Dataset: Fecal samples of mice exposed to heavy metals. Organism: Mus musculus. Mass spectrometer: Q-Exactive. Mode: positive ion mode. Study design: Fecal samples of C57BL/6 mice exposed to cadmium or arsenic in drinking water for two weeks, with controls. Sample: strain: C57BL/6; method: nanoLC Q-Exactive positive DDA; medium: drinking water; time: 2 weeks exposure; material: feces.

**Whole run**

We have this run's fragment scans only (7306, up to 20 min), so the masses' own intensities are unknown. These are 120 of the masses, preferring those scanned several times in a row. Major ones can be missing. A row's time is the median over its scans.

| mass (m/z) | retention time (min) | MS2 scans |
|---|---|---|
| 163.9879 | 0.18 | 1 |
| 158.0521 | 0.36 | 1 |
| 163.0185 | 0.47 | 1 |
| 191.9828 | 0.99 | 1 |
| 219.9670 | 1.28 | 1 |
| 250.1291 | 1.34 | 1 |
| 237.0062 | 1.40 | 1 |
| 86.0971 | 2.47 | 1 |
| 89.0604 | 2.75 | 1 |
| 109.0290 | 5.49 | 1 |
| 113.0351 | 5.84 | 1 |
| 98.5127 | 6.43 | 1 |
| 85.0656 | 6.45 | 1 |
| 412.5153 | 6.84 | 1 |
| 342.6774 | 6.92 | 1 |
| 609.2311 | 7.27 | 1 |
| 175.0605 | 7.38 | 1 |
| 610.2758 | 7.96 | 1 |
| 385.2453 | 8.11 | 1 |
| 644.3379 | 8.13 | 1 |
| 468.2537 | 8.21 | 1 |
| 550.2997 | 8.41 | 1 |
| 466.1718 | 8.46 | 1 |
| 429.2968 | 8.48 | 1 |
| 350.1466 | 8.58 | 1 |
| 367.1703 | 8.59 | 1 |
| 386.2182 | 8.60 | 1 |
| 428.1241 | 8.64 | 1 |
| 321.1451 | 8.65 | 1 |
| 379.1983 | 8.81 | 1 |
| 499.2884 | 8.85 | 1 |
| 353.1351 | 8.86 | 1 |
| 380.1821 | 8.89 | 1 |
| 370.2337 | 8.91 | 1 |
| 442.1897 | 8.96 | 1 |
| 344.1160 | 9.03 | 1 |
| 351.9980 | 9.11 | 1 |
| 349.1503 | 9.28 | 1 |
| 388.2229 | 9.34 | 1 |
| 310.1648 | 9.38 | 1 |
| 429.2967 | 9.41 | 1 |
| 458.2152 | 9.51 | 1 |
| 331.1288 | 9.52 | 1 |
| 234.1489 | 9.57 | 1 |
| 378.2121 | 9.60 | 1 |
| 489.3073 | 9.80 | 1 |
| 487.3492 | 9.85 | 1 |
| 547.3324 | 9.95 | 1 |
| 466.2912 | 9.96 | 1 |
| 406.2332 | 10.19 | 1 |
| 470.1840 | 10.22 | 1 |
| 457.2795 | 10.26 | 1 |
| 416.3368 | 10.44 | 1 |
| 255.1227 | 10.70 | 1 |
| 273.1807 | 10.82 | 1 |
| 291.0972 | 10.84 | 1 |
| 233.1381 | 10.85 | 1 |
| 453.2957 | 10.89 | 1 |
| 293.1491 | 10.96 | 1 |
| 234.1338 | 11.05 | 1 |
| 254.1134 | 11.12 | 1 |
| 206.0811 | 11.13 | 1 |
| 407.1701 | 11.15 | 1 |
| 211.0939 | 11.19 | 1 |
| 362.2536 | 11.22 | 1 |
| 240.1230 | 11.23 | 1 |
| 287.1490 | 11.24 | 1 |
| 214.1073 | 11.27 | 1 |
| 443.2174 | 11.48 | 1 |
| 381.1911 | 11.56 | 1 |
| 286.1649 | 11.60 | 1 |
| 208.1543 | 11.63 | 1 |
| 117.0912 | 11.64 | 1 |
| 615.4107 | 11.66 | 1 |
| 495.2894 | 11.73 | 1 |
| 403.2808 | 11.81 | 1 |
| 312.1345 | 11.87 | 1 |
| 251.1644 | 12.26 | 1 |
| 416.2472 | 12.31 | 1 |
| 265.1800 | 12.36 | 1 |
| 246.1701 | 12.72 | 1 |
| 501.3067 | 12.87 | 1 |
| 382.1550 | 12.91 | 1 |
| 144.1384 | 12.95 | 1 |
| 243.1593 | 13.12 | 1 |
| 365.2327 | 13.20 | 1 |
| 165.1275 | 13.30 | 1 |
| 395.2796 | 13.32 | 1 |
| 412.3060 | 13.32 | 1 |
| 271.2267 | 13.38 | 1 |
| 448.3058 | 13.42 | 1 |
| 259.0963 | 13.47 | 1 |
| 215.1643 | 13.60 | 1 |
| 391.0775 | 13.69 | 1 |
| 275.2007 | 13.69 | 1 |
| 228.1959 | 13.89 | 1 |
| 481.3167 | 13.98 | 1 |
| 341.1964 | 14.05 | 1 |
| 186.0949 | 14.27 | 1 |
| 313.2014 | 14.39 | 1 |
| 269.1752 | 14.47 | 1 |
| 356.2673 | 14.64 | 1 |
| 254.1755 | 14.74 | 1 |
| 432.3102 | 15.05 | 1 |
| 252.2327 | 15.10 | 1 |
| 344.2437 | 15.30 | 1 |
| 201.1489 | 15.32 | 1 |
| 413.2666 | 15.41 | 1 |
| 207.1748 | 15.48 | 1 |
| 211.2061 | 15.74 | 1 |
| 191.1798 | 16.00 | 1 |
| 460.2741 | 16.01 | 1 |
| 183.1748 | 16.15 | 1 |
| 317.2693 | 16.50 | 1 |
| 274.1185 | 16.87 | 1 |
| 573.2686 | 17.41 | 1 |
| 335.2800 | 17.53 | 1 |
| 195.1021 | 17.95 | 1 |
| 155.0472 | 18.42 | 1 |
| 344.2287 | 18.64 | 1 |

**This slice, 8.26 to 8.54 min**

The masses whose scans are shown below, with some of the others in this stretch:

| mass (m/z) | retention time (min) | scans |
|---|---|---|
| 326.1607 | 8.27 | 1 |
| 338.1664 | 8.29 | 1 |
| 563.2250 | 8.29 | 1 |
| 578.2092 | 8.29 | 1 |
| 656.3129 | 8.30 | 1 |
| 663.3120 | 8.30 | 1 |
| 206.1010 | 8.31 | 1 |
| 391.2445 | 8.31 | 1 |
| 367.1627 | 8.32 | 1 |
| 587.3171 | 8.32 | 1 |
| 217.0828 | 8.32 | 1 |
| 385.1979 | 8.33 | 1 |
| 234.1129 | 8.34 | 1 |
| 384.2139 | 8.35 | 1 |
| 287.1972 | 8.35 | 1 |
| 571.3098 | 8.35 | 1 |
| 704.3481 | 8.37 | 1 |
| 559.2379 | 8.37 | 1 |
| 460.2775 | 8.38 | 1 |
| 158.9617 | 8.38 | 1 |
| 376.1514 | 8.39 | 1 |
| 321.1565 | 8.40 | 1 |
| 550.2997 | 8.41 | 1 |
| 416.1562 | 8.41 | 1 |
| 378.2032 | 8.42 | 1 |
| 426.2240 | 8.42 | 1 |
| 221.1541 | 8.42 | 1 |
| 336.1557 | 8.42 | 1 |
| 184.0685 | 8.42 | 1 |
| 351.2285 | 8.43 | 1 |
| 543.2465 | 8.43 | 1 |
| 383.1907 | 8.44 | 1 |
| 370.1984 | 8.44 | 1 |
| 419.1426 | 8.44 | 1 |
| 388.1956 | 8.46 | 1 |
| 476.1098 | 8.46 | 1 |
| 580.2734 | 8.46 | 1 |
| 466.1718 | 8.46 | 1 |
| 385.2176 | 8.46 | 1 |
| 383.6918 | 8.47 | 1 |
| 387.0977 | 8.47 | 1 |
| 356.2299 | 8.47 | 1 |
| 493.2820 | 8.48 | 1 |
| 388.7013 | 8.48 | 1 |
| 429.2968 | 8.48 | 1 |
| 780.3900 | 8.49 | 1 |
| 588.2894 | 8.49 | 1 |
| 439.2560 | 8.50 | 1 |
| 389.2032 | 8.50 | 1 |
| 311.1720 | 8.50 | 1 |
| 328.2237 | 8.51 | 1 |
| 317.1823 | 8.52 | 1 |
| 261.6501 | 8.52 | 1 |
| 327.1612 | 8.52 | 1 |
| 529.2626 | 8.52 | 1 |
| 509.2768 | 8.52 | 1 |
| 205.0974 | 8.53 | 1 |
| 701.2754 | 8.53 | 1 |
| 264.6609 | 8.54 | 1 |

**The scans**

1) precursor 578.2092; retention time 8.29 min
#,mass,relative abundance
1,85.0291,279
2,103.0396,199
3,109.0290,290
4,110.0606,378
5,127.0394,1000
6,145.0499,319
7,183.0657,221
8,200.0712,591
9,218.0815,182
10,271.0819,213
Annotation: Ion C24H36NO15+, likely [M+H]+ of C24H35NO15; structure open. Estimated probability 0.87.
Annotated peaks:
- m/z 85.0291 C4H5O2+
- m/z 103.0396 C4H7O3+
- m/z 109.0290 C6H5O2+
- m/z 110.0606 C6H8NO+
- m/z 127.0394 C6H7O3+
- m/z 145.0499 C6H9O4+
- m/z 183.0657 C9H11O4+
- m/z 200.0712 C12H10NO2+
- m/z 218.0815 C12H12NO3+
- m/z 271.0819 C12H15O7+

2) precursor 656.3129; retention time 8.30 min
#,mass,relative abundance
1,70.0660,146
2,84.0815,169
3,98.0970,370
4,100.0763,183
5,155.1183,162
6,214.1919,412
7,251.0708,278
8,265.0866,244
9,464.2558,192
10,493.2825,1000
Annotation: Ion C33H46N5O7S+, likely [M+H]+ of C33H45N5O7S; structure open. Estimated probability 0.77.
Annotated peaks:
- m/z 70.0660 C4H8N+
- m/z 84.0815 C5H10N+
- m/z 98.0970 C6H12N+
- m/z 100.0763 C5H10NO+
- m/z 155.1183 C8H15N2O+
- m/z 214.1919 C11H24N3O+
- m/z 493.2825 C28H37N4O4+

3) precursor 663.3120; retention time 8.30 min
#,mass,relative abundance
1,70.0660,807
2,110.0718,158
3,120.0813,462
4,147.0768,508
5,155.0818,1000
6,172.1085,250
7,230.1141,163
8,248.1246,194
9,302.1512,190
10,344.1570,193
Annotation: Ion C29H43N8O10+, likely [M+H]+ of C29H42N8O10; structure open. Estimated probability 0.83.
Annotated peaks:
- m/z 70.0660 C4H8N+
- m/z 110.0718 C5H8N3+
- m/z 120.0813 C8H10N+
- m/z 147.0768 C5H11N2O3+
- m/z 155.0818 C7H11N2O2+
- m/z 172.1085 C7H14N3O2+
- m/z 230.1141 C9H16N3O4+
- m/z 248.1246 C9H18N3O5+
- m/z 302.1512 C16H20N3O3+

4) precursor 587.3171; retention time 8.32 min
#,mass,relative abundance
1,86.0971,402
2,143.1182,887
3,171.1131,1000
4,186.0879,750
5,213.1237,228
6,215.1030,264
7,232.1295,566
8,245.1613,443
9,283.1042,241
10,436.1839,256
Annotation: Ion C24H43N8O9+, likely [M+H]+ of C24H42N8O9; structure open. Estimated probability 0.91.
Annotated peaks:
- m/z 86.0971 C5H12N+
- m/z 143.1182 C7H15N2O+
- m/z 171.1131 C8H15N2O2+
- m/z 186.0879 C7H12N3O3+
- m/z 213.1237 C10H17N2O3+
- m/z 215.1030 C9H15N2O4+
- m/z 232.1295 C9H18N3O4+
- m/z 245.1613 C10H21N4O3+

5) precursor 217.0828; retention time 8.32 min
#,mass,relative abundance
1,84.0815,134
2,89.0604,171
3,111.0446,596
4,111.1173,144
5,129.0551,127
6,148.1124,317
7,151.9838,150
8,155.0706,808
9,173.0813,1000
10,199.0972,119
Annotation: Best ion formula, uncertain: C8H13N2O5+. This spectrum alone may not be enough to confirm it.

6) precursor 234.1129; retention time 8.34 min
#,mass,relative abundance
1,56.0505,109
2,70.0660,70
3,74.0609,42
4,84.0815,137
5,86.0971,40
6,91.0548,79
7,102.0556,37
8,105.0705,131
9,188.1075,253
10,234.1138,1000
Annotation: Ion C13H16NO3+, likely [M+H]+ of C13H15NO3; structure open. Estimated probability 0.75.
Annotated peaks:
- m/z 56.0505 C3H6N+
- m/z 70.0660 C4H8N+
- m/z 74.0609 C3H8NO+
- m/z 84.0815 C5H10N+
- m/z 86.0971 C5H12N+
- m/z 91.0548 C7H7+
- m/z 102.0556 C4H8NO2+
- m/z 105.0705 C8H9+
- m/z 188.1075 C12H14NO+ (loss of CH2O2)
- m/z 234.1138 C13H16NO3+ precursor
Ranked candidates:
- 3-hydroxy-2-(3-phenylpropanoylamino)butanoic acid, CC(O)C(NC(=O)CCc1ccccc1)C(=O)O as [M+H-H2O]+ (in silico): 13%
- 1-(3-phenylpropanoylamino)cyclopropane-1-carboxylic acid, O=C(CCc1ccccc1)NC1(C(=O)O)CC1 as [M+H]+: 6%
- N-[(3S)-2-oxooxolan-3-yl]-3-phenylpropanamide, O=C(CCc1ccccc1)NC1CCOC1=O as [M+H]+: 4%
- something else: 77%

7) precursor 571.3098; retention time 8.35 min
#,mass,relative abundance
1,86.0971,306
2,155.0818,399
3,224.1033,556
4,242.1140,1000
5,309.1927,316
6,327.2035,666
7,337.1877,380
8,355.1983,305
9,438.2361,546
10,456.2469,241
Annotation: Ion C25H43N6O9+, likely [M+H]+ of C25H42N6O9; structure open. Estimated probability 0.98.
Annotated peaks:
- m/z 86.0971 C5H12N+
- m/z 155.0818 C7H11N2O2+
- m/z 224.1033 C10H14N3O3+
- m/z 242.1140 C10H16N3O4+
- m/z 438.2361 C20H32N5O6+
- m/z 456.2469 C20H34N5O7+

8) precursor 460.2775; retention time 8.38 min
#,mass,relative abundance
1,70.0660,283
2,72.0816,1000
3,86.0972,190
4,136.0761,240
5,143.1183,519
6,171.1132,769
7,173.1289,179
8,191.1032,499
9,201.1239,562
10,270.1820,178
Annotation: Ion C20H38N5O7+, likely [M+H]+ of C20H37N5O7; structure open. Estimated probability 0.98.
Annotated peaks:
- m/z 70.0660 C4H8N+
- m/z 72.0816 C4H10N+
- m/z 86.0972 C5H12N+
- m/z 136.0761 C8H10NO+
- m/z 143.1183 C7H15N2O+
- m/z 171.1132 C8H15N2O2+
- m/z 173.1289 C8H17N2O2+
- m/z 191.1032 C7H15N2O4+
- m/z 201.1239 C9H17N2O3+
- m/z 270.1820 C13H24N3O3+

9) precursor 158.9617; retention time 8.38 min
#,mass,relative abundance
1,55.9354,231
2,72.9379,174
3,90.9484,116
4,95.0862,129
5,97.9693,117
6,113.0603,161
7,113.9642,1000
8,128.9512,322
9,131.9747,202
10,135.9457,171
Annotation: Reads as salt cluster ion. Estimated probability 0.80.

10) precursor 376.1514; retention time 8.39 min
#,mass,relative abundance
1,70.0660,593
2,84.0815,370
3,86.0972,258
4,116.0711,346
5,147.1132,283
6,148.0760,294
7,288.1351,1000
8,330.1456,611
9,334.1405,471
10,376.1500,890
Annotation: Ion C18H22N3O6+, likely [M+H]+ of C18H21N3O6; structure open. Estimated probability 0.85.
Annotated peaks:
- m/z 70.0660 C4H8N+
- m/z 84.0815 C5H10N+
- m/z 86.0972 C5H12N+
- m/z 116.0711 C5H10NO2+
- m/z 147.1132 C6H15N2O2+
- m/z 148.0760 C9H10NO+
- m/z 288.1351 C15H18N3O3+ (loss of C3H4O3)
- m/z 330.1456 C17H20N3O4+ (loss of CH2O2)
- m/z 334.1405 C16H20N3O5+ (loss of C2H2O)
- m/z 376.1500 C18H22N3O6+ precursor

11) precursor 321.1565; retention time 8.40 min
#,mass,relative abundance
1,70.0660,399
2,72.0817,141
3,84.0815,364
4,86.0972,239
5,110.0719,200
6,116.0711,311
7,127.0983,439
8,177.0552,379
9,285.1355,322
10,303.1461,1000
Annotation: Best ion formula, uncertain: C15H21N4O4+. Estimated probability 0.59.
Annotated peaks:
- m/z 70.0660 C4H8N+
- m/z 72.0817 C4H10N+
- m/z 84.0815 C5H10N+
- m/z 86.0972 C5H12N+
- m/z 110.0719 C5H8N3+
- m/z 116.0711 C5H10NO2+
- m/z 127.0983 C5H11N4+
- m/z 177.0552 C10H9O3+
- m/z 285.1355 C15H17N4O2+ (loss of 2 H2O)
- m/z 303.1461 C15H19N4O3+ (loss of H2O)

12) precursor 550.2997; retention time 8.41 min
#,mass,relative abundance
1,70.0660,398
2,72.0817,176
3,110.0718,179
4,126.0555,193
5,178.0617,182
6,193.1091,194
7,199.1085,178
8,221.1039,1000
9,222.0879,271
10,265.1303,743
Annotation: Ion C25H40N7O7+, likely [M+H]+ of C25H39N7O7; structure open. Estimated probability 0.77.
Annotated peaks:
- m/z 70.0660 C4H8N+
- m/z 72.0817 C4H10N+
- m/z 110.0718 C5H8N3+
- m/z 126.0555 C6H8NO2+
- m/z 178.0617 C8H8N3O2+
- m/z 193.1091 C9H13N4O+
- m/z 199.1085 C9H15N2O3+
- m/z 222.0879 C10H12N3O3+

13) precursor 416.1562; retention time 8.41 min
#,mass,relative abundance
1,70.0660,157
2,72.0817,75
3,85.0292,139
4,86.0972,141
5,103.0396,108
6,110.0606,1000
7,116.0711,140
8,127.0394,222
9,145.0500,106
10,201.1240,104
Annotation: Ion C18H26NO10+, likely [M+H]+ of C18H25NO10; structure open. Estimated probability 0.95.
Annotated peaks:
- m/z 70.0660 C4H8N+
- m/z 72.0817 C4H10N+
- m/z 85.0292 C4H5O2+
- m/z 86.0972 C5H12N+
- m/z 103.0396 C4H7O3+
- m/z 110.0606 C6H8NO+
- m/z 116.0711 C5H10NO2+
- m/z 127.0394 C6H7O3+
- m/z 145.0500 C6H9O4+
Ranked candidates for C18H25NO10 [M+H]+:
- CC(O)(CC(=O)O)CC(=O)OCC1OC(Oc2ccc(N)cc2)C(O)C(O)C1O (in silico): 10%
- something else: 90%

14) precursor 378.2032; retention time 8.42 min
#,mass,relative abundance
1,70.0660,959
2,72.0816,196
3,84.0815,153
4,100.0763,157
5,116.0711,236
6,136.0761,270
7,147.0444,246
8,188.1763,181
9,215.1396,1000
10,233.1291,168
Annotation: Ion C19H28N3O5+, likely [M+H]+ of C19H27N3O5; structure open. Estimated probability 0.83.
Annotated peaks:
- m/z 70.0660 C4H8N+
- m/z 72.0816 C4H10N+
- m/z 84.0815 C5H10N+
- m/z 100.0763 C5H10NO+
- m/z 116.0711 C5H10NO2+
- m/z 136.0761 C8H10NO+
- m/z 147.0444 C9H7O2+
- m/z 188.1763 C9H22N3O+
- m/z 215.1396 C10H19N2O3+
- m/z 233.1291 C13H17N2O2+

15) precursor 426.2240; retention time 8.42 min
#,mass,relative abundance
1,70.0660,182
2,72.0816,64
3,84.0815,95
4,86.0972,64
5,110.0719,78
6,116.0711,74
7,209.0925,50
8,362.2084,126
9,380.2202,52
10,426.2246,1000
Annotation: Ion C20H32N3O7+, likely [M+H]+ of C20H31N3O7; structure open. Estimated probability 0.74.
Annotated peaks:
- m/z 70.0660 C4H8N+
- m/z 72.0816 C4H10N+
- m/z 84.0815 C5H10N+
- m/z 86.0972 C5H12N+
- m/z 110.0719 C5H8N3+
- m/z 116.0711 C5H10NO2+
- m/z 209.0925 C10H13N2O3+
- m/z 362.2084 C19H28N3O4+ (loss of CH2O2 + H2O)
- m/z 380.2202 C19H30N3O5+ (loss of CH2O2)
- m/z 426.2246 C20H32N3O7+ precursor

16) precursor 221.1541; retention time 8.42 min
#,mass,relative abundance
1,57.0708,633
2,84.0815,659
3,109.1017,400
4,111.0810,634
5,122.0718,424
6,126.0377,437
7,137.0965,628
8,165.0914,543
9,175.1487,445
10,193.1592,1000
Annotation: Possibly a dimer of the ion at 111.0810. Precursor loses CO to 193.1592, CH2O2 to 175.1487, C4H8 to 165.0914. Low-mass fragments fit 109.1017 C8H13+, 84.0815 C5H10N+, 57.0708 C4H9+.

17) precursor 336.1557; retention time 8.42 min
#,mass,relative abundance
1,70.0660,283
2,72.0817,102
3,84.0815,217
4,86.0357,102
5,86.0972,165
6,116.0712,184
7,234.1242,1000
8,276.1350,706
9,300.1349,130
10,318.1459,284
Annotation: Ion C16H22N3O5+, likely [M+H]+ of C16H21N3O5; structure open. Estimated probability 0.80.
Annotated peaks:
- m/z 70.0660 C4H8N+
- m/z 72.0817 C4H10N+
- m/z 84.0815 C5H10N+
- m/z 86.0972 C5H12N+
- m/z 116.0712 C5H10NO2+
- m/z 234.1242 C12H16N3O2+
- m/z 276.1350 C14H18N3O3+ (loss of C2H4O2)
- m/z 300.1349 C16H18N3O3+ (loss of 2 H2O)
- m/z 318.1459 C16H20N3O4+ (loss of H2O)

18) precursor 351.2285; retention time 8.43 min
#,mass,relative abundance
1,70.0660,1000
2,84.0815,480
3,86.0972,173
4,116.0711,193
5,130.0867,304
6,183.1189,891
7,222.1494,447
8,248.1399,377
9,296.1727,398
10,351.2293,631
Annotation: Low-mass fragments fit 116.0711 C5H10NO2+, 86.0972 C5H12N+, 84.0815 C5H10N+, 70.0660 C4H8N+.

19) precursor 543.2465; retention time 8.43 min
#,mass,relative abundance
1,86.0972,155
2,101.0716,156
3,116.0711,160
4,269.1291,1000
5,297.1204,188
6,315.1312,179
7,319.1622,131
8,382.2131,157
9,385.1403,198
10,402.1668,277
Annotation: Best ion formula, uncertain: C27H35N4O8+. Estimated probability 0.59.
Annotated peaks:
- m/z 86.0972 C5H12N+
- m/z 101.0716 C4H9N2O+
- m/z 116.0711 C5H10NO2+
- m/z 269.1291 C16H17N2O2+
- m/z 297.1204 C12H17N4O5+
- m/z 315.1312 C12H19N4O6+
- m/z 319.1622 C12H23N4O6+
- m/z 382.2131 C22H28N3O3+
- m/z 385.1403 C20H21N2O6+
- m/z 402.1668 C20H24N3O6+
Ranked candidates for C27H34N4O8 [M+H]+:
- CC(C)CC1NC(=O)C(N)Cc2ccc(O)c(c2)Oc2ccc(cc2)CC(C(=O)NC(CO)C(=O)O)NC1=O (in silico): 11%
- COc1cc(CC(=O)N(C)CC(=O)N(CCCC(=O)O)CCC(=O)O)ccc1NC(=O)Nc1ccccc1C: 5%
- something else: 84%

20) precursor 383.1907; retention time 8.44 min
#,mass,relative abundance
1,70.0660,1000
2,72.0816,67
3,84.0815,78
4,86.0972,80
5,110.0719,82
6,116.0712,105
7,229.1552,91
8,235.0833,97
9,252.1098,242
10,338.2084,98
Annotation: Low-mass fragments fit 116.0712 C5H10NO2+, 86.0972 C5H12N+, 84.0815 C5H10N+, 72.0816 C4H10N+, 70.0660 C4H8N+.

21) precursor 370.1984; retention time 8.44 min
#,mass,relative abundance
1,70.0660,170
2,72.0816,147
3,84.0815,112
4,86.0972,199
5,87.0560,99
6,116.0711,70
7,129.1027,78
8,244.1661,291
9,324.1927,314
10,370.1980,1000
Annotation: Best ion formula, uncertain: C17H28N3O6+. Estimated probability 0.59.
Annotated peaks:
- m/z 70.0660 C4H8N+
- m/z 72.0816 C4H10N+
- m/z 84.0815 C5H10N+
- m/z 86.0972 C5H12N+
- m/z 87.0560 C3H7N2O+
- m/z 116.0711 C5H10NO2+
- m/z 129.1027 C6H13N2O+
- m/z 244.1661 C11H22N3O3+
- m/z 324.1927 C16H26N3O4+ (loss of CH2O2)
- m/z 370.1980 C17H28N3O6+ precursor

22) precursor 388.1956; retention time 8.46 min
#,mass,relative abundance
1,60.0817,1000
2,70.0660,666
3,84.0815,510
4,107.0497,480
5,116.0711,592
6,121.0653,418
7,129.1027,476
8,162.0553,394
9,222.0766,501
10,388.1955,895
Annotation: Low-mass fragments fit 116.0711 C5H10NO2+, 107.0497 C7H7O+, 84.0815 C5H10N+, 70.0660 C4H8N+, 60.0817 C3H10N+.

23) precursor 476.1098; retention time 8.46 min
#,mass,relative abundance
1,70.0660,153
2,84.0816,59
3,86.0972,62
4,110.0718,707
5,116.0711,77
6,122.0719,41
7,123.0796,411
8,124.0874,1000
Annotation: Ranked ion formulas (unconfirmed): C24H18N3O8+ 0.11. Low-mass fragments fit 116.0711 C5H10NO2+, 86.0972 C5H12N+, 84.0816 C5H10N+, 70.0660 C4H8N+.

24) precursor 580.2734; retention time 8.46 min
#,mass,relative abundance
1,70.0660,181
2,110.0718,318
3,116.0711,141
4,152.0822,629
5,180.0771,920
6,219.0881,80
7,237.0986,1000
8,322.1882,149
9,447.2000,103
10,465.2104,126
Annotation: Best ion formula, uncertain: C25H38N7O9+. Estimated probability 0.59.
Annotated peaks:
- m/z 70.0660 C4H8N+
- m/z 110.0718 C5H8N3+
- m/z 116.0711 C5H10NO2+
- m/z 152.0822 C7H10N3O+
- m/z 180.0771 C8H10N3O2+
- m/z 447.2000 C20H27N6O6+
- m/z 465.2104 C20H29N6O7+
Ranked candidates for C25H37N7O9 [M+H]+:
- CC(=O)NC(Cc1cnc[nH]1)C(=O)N1CCCC1C(=O)NC(C)(C)C(=O)NC(CCC(=O)O)C(=O)NC(C)C(=O)O (in silico): 11%
- something else: 89%

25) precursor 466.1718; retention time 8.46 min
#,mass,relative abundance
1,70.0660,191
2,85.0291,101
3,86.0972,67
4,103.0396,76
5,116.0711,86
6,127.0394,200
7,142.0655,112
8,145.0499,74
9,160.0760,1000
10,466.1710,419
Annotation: Best ion formula, uncertain: C22H28NO10+. Estimated probability 0.84.
Annotated peaks:
- m/z 70.0660 C4H8N+
- m/z 85.0291 C4H5O2+
- m/z 86.0972 C5H12N+
- m/z 103.0396 C4H7O3+
- m/z 116.0711 C5H10NO2+
- m/z 127.0394 C6H7O3+
- m/z 142.0655 C10H8N+
- m/z 145.0499 C6H9O4+
- m/z 160.0760 C10H10NO+
- m/z 466.1710 C22H28NO10+ precursor

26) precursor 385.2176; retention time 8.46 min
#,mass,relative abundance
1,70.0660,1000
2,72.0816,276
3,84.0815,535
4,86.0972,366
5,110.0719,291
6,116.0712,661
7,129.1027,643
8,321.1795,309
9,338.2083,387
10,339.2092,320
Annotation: Low-mass fragments fit 116.0712 C5H10NO2+, 86.0972 C5H12N+, 84.0815 C5H10N+, 72.0816 C4H10N+, 70.0660 C4H8N+.

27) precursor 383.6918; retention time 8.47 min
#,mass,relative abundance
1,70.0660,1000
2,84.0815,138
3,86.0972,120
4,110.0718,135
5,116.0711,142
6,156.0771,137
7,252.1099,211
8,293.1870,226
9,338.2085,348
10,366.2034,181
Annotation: Low-mass fragments fit 156.0771 C6H10N3O2+, 116.0711 C5H10NO2+, 86.0972 C5H12N+, 84.0815 C5H10N+, 70.0660 C4H8N+.

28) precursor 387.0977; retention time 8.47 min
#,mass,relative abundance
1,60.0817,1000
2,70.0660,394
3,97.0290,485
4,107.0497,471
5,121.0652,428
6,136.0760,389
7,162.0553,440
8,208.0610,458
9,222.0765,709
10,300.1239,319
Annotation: Ranked ion formulas (unconfirmed): C14H19N4O7S+ 0.23. Low-mass fragments fit 97.0290 C5H5O2+, 70.0660 C4H8N+, 60.0817 C3H10N+.

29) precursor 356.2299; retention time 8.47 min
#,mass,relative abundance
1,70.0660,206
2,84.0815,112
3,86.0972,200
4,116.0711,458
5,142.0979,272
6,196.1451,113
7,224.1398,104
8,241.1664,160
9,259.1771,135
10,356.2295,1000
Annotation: Ion C16H30N5O4+, likely [M+H]+ of C16H29N5O4; structure open. Estimated probability 0.99.
Annotated peaks:
- m/z 70.0660 C4H8N+
- m/z 84.0815 C5H10N+
- m/z 86.0972 C5H12N+
- m/z 116.0711 C5H10NO2+
- m/z 142.0979 C6H12N3O+
- m/z 196.1451 C10H18N3O+
- m/z 224.1398 C11H18N3O2+
- m/z 241.1664 C11H21N4O2+
- m/z 259.1771 C11H23N4O3+ (loss of C5H7NO)
- m/z 356.2295 C16H30N5O4+ precursor
Ranked candidates for C16H29N5O4 [M+H]+:
- CC(C)C(NC(=O)CCCCN=C(N)N)C(=O)N1CCCC1C(=O)O (in silico): 13%
- something else: 87%

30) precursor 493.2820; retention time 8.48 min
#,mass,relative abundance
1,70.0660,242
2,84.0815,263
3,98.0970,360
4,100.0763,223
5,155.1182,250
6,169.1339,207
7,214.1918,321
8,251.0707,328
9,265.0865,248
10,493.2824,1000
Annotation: Tentatively O=C1C2c3cc(ccc3OC2c2ccc(O)cc2)C2CC(O)=NCCCN1CCCCNCCCN2 or a related isomer (C28H36N4O4, [M+H]+). Estimated probability 0.51.
Annotated peaks:
- m/z 70.0660 C4H8N+
- m/z 84.0815 C5H10N+
- m/z 98.0970 C6H12N+
- m/z 100.0763 C5H10NO+
- m/z 155.1182 C8H15N2O+
- m/z 169.1339 C9H17N2O+
- m/z 214.1918 C11H24N3O+
- m/z 251.0707 C16H11O3+
- m/z 265.0865 C17H13O3+
- m/z 493.2824 C28H37N4O4+ precursor
Ranked candidates for C28H36N4O4 [M+H]+:
- O=C1C2c3cc(ccc3OC2c2ccc(O)cc2)C2CC(O)=NCCCN1CCCCNCCCN2: 33%
- O=C1CC2NCCCNCCCCN(CCCN1)C(=O)C=Cc1ccc(O)c(c1)Oc1ccc2cc1: 13%
- O=C1CC2NCCCNCCCCN(CCCN1)C(=O)C1c3c(cccc32)OC1c1ccc(O)cc1: 5%
- something else: 49%

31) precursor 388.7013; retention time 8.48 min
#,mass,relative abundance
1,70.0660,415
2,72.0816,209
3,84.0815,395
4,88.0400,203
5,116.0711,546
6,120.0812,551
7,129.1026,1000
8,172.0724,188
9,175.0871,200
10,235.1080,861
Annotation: Low-mass fragments fit 120.0812 C8H10N+, 116.0711 C5H10NO2+, 88.0400 C3H6NO2+, 84.0815 C5H10N+, 72.0816 C4H10N+, 70.0660 C4H8N+.

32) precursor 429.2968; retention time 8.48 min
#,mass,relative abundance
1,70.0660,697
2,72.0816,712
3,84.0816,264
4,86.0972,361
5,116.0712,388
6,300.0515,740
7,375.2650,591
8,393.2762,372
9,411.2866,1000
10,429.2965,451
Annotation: Ion C22H41N2O6+, likely [M+H]+ of C22H40N2O6; structure open. Estimated probability 0.76.
Annotated peaks:
- m/z 70.0660 C4H8N+
- m/z 72.0816 C4H10N+
- m/z 84.0816 C5H10N+
- m/z 86.0972 C5H12N+
- m/z 116.0712 C5H10NO2+
- m/z 375.2650 C22H35N2O3+ (loss of 3 H2O)
- m/z 393.2762 C22H37N2O4+ (loss of 2 H2O)
- m/z 411.2866 C22H39N2O5+ (loss of H2O)
- m/z 429.2965 C22H41N2O6+ precursor

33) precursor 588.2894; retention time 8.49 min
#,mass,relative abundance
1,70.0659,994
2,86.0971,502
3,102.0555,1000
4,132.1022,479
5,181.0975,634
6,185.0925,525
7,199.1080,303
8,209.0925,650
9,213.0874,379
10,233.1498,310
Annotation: Best ion formula, uncertain: C25H42N5O11+. Estimated probability 0.58.
Annotated peaks:
- m/z 70.0659 C4H8N+
- m/z 86.0971 C5H12N+
- m/z 102.0555 C4H8NO2+
- m/z 132.1022 C6H14NO2+
- m/z 181.0975 C9H13N2O2+
- m/z 185.0925 C8H13N2O3+
- m/z 199.1080 C9H15N2O3+
- m/z 209.0925 C10H13N2O3+
- m/z 213.0874 C9H13N2O4+
- m/z 233.1498 C10H21N2O4+
Ranked candidates for C25H41N5O11 [M+H]+:
- CC(C)CC(N)C(=O)N1CCCC1C(=O)NC(CCC(=O)O)C(=O)NC(C(=O)NC(CCC(=O)O)C(=O)O)C(C)O: 6%
- CC(C)CC(NC(=O)C(CCC(=O)O)NC(=O)C(NC(=O)C1CCCN1C(=O)C(N)CCC(=O)O)C(C)O)C(=O)O: 4%
- something else: 90%

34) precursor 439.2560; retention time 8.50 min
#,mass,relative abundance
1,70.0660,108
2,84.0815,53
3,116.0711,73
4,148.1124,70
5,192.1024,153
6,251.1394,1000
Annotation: Ranked ion formulas (unconfirmed): C21H35N4O6+ 0.18. Low-mass fragments fit 148.1124 C10H14N+, 116.0711 C5H10NO2+, 84.0815 C5H10N+, 70.0660 C4H8N+.

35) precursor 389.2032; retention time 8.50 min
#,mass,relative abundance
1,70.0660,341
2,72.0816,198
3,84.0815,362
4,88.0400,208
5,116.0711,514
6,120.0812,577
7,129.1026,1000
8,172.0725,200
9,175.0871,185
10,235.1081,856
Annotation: Ranked ion formulas (unconfirmed): C16H29N4O7+ 0.09. Low-mass fragments fit 120.0812 C8H10N+, 116.0711 C5H10NO2+, 88.0400 C3H6NO2+, 84.0815 C5H10N+, 72.0816 C4H10N+, 70.0660 C4H8N+.

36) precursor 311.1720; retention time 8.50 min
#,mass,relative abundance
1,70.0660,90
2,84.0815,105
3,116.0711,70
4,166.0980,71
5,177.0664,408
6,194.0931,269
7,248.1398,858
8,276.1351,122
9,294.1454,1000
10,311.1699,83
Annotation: The ion is C14H23N4O4+. Estimated probability 0.98.
Annotated peaks:
- m/z 70.0660 C4H8N+
- m/z 84.0815 C5H10N+
- m/z 116.0711 C5H10NO2+
- m/z 166.0980 C8H12N3O+
- m/z 177.0664 C9H9N2O2+
- m/z 194.0931 C9H12N3O2+
- m/z 248.1398 C13H18N3O2+ (loss of CH5NO2)
- m/z 276.1351 C14H18N3O3+ (loss of H2O + NH3)
- m/z 294.1454 C14H20N3O4+ (loss of NH3)
- m/z 311.1699 C14H23N4O4+ precursor

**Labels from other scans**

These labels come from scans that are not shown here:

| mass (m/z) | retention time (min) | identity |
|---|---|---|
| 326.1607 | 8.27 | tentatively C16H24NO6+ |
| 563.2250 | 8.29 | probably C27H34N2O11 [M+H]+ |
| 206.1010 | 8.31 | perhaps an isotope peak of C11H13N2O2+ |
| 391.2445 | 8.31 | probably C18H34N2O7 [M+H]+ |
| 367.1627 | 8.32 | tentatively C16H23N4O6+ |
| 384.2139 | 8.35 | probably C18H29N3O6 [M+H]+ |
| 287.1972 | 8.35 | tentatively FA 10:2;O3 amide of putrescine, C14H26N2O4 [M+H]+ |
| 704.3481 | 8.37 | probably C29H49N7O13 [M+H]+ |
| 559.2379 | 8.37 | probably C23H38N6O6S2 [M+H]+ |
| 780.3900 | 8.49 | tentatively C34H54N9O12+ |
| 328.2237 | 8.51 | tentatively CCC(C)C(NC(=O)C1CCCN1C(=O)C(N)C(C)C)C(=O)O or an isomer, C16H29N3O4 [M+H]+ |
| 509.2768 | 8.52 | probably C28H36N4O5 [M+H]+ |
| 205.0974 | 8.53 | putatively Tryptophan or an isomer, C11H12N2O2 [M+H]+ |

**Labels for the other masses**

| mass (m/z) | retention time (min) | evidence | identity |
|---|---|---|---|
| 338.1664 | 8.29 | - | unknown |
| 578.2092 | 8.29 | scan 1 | probably C24H35NO15 [M+H]+ |
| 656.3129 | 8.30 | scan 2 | probably C33H45N5O7S [M+H]+ |
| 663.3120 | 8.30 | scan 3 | probably C29H42N8O10 [M+H]+ |
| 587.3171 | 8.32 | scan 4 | probably C24H42N8O9 [M+H]+ |
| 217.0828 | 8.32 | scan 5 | tentatively C8H13N2O5+ |
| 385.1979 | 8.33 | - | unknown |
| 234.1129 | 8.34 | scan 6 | probably C13H15NO3 [M+H]+ |
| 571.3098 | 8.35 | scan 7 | probably C25H42N6O9 [M+H]+ |
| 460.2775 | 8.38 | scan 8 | probably C20H37N5O7 [M+H]+ |
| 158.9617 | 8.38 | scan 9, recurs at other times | probably a salt cluster ion (perhaps background, or a peak's tail) |
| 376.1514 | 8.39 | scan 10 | probably C18H21N3O6 [M+H]+ |
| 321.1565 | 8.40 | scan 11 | tentatively C15H21N4O4+ |
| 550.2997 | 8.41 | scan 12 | probably C25H39N7O7 [M+H]+ |
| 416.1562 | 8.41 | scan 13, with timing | probably C18H25NO10 [M+H]+, though it may just be [M+K]+ of the molecule that gives 378.2032 (C19H27N3O5) |
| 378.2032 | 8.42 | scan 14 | probably C19H27N3O5 [M+H]+ |
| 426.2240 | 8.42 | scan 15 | probably C20H31N3O7 [M+H]+ |
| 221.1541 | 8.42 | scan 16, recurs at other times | unknown (perhaps background, or a peak's tail) |
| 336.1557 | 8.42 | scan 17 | probably C16H21N3O5 [M+H]+ |
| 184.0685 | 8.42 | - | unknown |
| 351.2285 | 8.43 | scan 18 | unknown |
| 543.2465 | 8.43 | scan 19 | tentatively C27H35N4O8+ |
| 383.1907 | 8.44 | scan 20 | unknown |
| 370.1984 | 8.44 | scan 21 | tentatively C17H28N3O6+ |
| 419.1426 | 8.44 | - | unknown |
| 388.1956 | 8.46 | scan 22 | unknown |
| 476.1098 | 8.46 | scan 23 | unknown |
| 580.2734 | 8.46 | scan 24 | tentatively C25H38N7O9+ |
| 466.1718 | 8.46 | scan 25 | tentatively C22H28NO10+ |
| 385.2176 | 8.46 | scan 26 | unknown |
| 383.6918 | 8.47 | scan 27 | unknown |
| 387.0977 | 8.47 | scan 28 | unknown |
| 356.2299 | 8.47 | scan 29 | probably C16H29N5O4 [M+H]+ |
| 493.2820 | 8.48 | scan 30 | tentatively O=C1C2c3cc(ccc3OC2c2ccc(O)cc2)C2CC(O)=NCCCN1CCCCNCCCN2 or an isomer, C28H36N4O4 [M+H]+ |
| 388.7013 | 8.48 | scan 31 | unknown |
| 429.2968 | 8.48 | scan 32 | probably C22H40N2O6 [M+H]+ |
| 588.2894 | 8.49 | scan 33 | tentatively C25H42N5O11+ |
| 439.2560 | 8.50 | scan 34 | unknown |
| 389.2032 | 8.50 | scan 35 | unknown |
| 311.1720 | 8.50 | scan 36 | C14H23N4O4+ |
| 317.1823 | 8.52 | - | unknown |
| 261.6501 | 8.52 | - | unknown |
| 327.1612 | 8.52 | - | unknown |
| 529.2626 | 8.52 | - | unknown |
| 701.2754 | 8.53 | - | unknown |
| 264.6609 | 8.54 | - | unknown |